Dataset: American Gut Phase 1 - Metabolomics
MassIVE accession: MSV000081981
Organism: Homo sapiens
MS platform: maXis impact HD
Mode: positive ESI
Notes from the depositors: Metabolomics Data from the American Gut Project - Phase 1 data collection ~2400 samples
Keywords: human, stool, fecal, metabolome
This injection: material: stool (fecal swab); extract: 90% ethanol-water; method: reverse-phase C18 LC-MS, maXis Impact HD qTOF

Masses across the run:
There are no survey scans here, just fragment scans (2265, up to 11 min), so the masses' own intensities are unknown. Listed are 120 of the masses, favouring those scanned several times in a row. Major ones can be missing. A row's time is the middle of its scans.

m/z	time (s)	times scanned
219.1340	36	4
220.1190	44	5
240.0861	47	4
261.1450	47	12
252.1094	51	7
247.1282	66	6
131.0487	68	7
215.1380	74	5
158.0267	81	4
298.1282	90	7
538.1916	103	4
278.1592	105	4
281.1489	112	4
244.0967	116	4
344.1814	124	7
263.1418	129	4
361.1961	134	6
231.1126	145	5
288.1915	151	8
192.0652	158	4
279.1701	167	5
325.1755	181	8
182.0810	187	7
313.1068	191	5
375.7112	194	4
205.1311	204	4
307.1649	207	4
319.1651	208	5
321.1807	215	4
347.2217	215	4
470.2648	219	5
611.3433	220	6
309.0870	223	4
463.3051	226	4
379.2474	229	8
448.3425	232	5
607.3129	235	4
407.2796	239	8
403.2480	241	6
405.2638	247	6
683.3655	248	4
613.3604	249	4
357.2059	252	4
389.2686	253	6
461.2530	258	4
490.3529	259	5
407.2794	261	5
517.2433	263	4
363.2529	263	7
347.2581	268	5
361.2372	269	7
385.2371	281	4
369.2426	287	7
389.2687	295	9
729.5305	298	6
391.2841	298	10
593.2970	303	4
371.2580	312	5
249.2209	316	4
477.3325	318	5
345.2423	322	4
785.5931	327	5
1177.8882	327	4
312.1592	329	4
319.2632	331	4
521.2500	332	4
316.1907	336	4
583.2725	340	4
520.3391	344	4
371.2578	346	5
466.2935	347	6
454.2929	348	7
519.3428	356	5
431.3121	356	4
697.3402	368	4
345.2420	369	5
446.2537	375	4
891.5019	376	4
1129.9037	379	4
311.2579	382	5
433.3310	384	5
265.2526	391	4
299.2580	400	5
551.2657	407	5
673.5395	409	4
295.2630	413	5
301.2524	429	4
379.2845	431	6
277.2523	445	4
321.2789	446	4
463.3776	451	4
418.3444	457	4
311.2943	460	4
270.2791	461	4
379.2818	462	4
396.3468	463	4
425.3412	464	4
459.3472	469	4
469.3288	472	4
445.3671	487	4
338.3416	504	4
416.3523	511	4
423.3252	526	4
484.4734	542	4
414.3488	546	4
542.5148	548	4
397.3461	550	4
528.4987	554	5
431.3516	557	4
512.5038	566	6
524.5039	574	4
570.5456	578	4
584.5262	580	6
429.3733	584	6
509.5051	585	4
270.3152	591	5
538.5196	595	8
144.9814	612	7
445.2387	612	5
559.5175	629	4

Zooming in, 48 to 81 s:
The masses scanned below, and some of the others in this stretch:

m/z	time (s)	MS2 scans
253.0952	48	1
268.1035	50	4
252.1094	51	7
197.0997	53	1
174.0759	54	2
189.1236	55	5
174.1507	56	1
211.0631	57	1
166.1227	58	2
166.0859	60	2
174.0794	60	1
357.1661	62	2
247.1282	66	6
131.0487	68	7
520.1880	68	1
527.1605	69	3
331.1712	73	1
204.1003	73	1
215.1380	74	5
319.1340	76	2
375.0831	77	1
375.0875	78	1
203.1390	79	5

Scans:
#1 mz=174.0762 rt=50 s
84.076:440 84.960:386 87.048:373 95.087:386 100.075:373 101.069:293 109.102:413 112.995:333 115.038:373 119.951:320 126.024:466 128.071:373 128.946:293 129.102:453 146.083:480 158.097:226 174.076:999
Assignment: Tentative composition C7H12NO4+.

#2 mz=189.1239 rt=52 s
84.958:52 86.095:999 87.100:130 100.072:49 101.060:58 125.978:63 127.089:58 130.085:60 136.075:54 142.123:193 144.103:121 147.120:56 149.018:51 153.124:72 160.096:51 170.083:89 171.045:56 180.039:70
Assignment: Tentative composition C8H17N2O3+. Possibly formed in the source. Some main peaks are unassigned, so the spectrum may be mixed.

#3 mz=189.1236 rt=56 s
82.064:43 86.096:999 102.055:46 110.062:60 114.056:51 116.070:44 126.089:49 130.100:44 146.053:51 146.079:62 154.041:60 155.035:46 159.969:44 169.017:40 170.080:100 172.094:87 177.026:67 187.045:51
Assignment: Likely formula C8H16N2O3 ([M+H]+, ion C8H17N2O3+). Estimated probability 0.84. Class: Carboxylic acids and derivatives.
Fragment ions: 86.096: C5H12N+ | 102.055: C4H8NO2+ | 116.070: C5H10NO2+

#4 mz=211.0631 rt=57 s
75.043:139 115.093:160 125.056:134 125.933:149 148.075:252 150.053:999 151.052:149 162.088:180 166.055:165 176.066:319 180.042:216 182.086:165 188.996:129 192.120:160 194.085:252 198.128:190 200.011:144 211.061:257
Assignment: No confident match or formula.

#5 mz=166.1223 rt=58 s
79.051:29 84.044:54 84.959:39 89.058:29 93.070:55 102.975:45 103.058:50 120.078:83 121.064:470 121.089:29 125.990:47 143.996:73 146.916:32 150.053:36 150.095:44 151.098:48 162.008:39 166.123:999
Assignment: Composition C10H16NO+; not identified further. Estimated probability 0.98.
Fragment ions: 84.044: C4H6NO+ | 93.070: C7H9+ | 121.064: C8H9O+ | 151.098: C9H13NO+• | 166.123: C10H16NO+ precursor

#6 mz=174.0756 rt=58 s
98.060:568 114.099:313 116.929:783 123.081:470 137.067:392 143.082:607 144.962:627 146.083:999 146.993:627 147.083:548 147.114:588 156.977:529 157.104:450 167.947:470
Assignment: Tentative composition C7H12NO4+. This scan alone may not settle the call.

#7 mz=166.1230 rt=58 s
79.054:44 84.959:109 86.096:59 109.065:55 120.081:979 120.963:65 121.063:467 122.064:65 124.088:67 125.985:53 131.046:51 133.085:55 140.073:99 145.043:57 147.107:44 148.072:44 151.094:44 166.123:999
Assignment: Composition C10H16NO+; not identified further. This scan alone may not settle the call. Estimated probability 0.96.
Fragment ions: 79.054: C6H7+ | 86.096: C5H12N+ | 109.065: C7H9O+ | 120.081: C8H10N+ | 166.123: C10H16NO+ precursor

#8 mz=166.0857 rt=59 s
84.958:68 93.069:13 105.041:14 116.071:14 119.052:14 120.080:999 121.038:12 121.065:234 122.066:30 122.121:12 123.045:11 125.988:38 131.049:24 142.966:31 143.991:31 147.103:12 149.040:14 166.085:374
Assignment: Composition C9H12NO2+; not identified further. This scan alone may not settle the call. Estimated probability 0.94.
Possible structures (probability): Cinnamic acid, O=C(O)C=Cc1ccccc1 as [M+NH4]+, p=27% | Phenylalanine, NC(Cc1ccccc1)C(=O)O as [M+H]+, p=10% | other, p=63%
Fragment ions: 120.080: C8H10N+ | 121.065: C8H9O+ | 166.085: C9H12NO2+ precursor

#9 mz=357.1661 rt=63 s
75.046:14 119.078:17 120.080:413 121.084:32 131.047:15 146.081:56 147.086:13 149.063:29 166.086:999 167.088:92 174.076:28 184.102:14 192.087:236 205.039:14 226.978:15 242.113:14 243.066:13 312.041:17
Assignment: Fragments with one fitting formula: 146.081 C6H12NO3+, 120.080 C8H10N+. Commonly read as 120.080 (phenylalanine immonium), though other structures fit.

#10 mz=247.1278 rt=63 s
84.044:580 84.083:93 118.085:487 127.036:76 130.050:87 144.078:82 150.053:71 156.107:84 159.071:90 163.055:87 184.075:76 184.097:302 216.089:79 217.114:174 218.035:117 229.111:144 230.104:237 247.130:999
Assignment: Mass differences fit C5H7NO3 to 118.085. Fragments with one fitting formula: 130.050 C5H8NO3+, 84.044 C4H6NO+. Commonly read as 84.044 (glutamate or glutamine fragment), though other structures fit.

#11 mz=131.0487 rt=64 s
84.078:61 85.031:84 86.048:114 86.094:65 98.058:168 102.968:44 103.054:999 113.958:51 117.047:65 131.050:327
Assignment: Likely formula C9H6O ([M+H]+, ion C9H7O+). Estimated probability 0.88.
Possible structures for C9H8O2 [M+H-H2O]+ (probability): Cinnamic acid, O=C(O)C=Cc1ccccc1, p=19% | other, p=81%
Fragment ions: 103.054: C8H7+ | 131.050: C9H7O+ precursor

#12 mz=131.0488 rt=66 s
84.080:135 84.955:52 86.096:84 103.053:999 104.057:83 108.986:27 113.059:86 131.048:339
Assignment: Mass differences fit CO to 103.053. Fragments with one fitting formula: 84.080 C5H10N+.

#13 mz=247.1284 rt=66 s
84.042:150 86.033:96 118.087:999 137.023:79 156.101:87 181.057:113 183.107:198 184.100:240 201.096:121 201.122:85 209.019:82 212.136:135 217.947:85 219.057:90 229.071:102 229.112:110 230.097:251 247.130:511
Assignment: Likely formula C10H18N2O5 ([M+H]+, ion C10H19N2O5+).

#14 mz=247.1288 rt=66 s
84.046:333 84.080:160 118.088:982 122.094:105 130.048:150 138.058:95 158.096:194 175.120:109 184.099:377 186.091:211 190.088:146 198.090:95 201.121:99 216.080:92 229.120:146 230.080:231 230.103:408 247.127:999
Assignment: Likely formula C10H18N2O5 ([M+H]+, ion C10H19N2O5+). Some main peaks are unassigned, so the spectrum may be mixed.

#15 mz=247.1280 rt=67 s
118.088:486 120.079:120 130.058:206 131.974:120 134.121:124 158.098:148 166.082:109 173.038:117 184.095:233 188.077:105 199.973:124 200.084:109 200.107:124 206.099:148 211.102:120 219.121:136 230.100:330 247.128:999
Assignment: Composition C10H19N2O5+; not identified further. This scan alone may not settle the call.

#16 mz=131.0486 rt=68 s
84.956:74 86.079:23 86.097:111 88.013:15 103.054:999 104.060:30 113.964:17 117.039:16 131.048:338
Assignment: Mass differences fit CO to 103.054. Fragments with one fitting formula: 103.054 C8H7+.

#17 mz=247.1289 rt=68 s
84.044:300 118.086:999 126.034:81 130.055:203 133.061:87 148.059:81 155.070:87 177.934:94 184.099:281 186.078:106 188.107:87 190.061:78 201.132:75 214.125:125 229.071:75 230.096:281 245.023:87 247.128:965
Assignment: Composition C10H19N2O5+; not identified further. Estimated probability 0.92. Class: Carboxylic acids and derivatives. This scan alone may not settle the call.
Possible structures for C10H18N2O5 [M+H]+ (probability): gamma-glutamylvaline, CC(C)C(NC(=O)CCC(N)C(=O)O)C(=O)O, p=30% | 2-amino-5-[[(1S)-1-carboxybutyl]amino]-5-oxopentanoic acid, CCCC(NC(=O)CCC(N)C(=O)O)C(=O)O, p=19% | other, p=51%
Fragment ions: 84.044: C4H6NO+ | 118.086: C5H12NO2+ | 133.061: C4H9N2O3+ | 148.059: C5H10NO4+ | 155.070: C8H11O3+ | 247.128: C10H19N2O5+ precursor

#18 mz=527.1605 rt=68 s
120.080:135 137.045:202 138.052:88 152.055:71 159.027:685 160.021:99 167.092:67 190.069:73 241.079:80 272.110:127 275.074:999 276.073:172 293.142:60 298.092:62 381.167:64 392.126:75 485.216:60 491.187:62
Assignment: Fragments with one fitting formula: 120.080 C8H10N+. Ranked ion formulas (unconfirmed): C23H32N2O8PS+ 0.20.

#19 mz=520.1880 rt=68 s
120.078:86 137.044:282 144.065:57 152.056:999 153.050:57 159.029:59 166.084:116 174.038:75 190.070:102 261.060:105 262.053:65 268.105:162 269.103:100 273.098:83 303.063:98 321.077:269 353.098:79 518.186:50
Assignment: Fragments with one fitting formula: 144.065 C6H10NO3+.

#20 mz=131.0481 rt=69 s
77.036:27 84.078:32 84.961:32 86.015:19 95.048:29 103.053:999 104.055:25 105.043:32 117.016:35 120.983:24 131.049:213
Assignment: Mass differences fit CO to 103.053. Fragments with one fitting formula: 103.053 C8H7+.

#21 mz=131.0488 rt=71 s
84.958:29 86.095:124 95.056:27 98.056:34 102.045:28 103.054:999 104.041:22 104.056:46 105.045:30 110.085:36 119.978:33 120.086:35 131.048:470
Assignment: Mass differences fit CO to 103.054. Fragments with one fitting formula: 103.054 C8H7+.

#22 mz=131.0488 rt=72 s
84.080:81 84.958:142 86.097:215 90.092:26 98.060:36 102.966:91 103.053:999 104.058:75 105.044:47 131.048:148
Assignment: Mass differences fit CO to 103.053.

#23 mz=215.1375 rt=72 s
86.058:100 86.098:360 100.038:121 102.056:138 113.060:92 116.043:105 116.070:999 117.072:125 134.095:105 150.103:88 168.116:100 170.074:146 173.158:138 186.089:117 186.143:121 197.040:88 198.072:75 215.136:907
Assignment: Fragments with one fitting formula: 116.070 C5H10NO2+, 113.060 C6H9O2+.

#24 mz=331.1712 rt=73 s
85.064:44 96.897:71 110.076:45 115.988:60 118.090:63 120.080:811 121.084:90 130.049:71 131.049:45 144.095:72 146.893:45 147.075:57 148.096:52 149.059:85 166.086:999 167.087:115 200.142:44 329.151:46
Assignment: Fragments with one fitting formula: 148.096 C6H14NO3+, 130.049 C5H8NO3+.

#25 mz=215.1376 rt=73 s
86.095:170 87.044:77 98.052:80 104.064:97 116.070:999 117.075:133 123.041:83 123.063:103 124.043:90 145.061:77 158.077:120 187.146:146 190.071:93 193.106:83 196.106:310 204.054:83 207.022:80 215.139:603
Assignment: Likely formula C10H18N2O3 ([M+H]+, ion C10H19N2O3+). This scan alone may not settle the call. Estimated probability 0.75.
Possible structures for C10H18N2O3 [M+H]+ (probability): Valylproline, CC(C)C(N)C(=O)N1CCCC1C(=O)O, p=10% | other, p=90%
Fragment ions: 87.044: C4H7O2+ | 116.070: C5H10NO2+ | 145.061: C5H9N2O3+ | 215.139: C10H19N2O3+ precursor

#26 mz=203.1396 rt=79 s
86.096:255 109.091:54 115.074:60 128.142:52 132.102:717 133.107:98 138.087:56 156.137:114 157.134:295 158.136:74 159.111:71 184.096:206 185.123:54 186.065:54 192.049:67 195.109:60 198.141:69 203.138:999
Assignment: Likely formula C9H18N2O3 ([M+H]+, ion C9H19N2O3+). Estimated probability 0.92. Class: Carboxylic acids and derivatives.
Possible structures for C9H18N2O3 [M+H]+ (probability): Ala-Leu, CC(C)CC(NC(=O)C(C)N)C(=O)O, p=35% | Ala-Ile, CCC(C)C(NC(=O)C(C)N)C(=O)O, p=14% | H-Beta-Ala-Leu-OH, CC(C)CC(NC(=O)CCN)C(=O)O, p=3% | other, p=48%
Fragment ions: 86.096: C5H12N+ | 132.102: C6H14NO2+ | 203.138: C9H19N2O3+ precursor

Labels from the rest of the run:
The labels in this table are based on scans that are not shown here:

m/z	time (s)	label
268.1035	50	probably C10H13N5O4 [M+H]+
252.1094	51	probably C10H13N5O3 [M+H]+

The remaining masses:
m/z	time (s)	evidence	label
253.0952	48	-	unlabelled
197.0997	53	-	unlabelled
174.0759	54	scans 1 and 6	tentatively C7H12NO4+
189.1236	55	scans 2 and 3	probably C8H16N2O3 [M+H]+
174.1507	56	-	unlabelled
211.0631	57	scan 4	unlabelled
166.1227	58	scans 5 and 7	C10H16NO+
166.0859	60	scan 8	probably C9H12NO2+
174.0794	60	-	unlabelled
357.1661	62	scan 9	unlabelled
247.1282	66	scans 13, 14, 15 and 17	probably C10H18N2O5 [M+H]+
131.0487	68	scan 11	probably C9H6O [M+H]+
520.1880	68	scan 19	unlabelled
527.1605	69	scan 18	unlabelled
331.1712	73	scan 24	unlabelled
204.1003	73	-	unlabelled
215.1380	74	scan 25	probably C10H18N2O3 [M+H]+
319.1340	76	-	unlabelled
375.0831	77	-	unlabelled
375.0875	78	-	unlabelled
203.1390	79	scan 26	probably C9H18N2O3 [M+H]+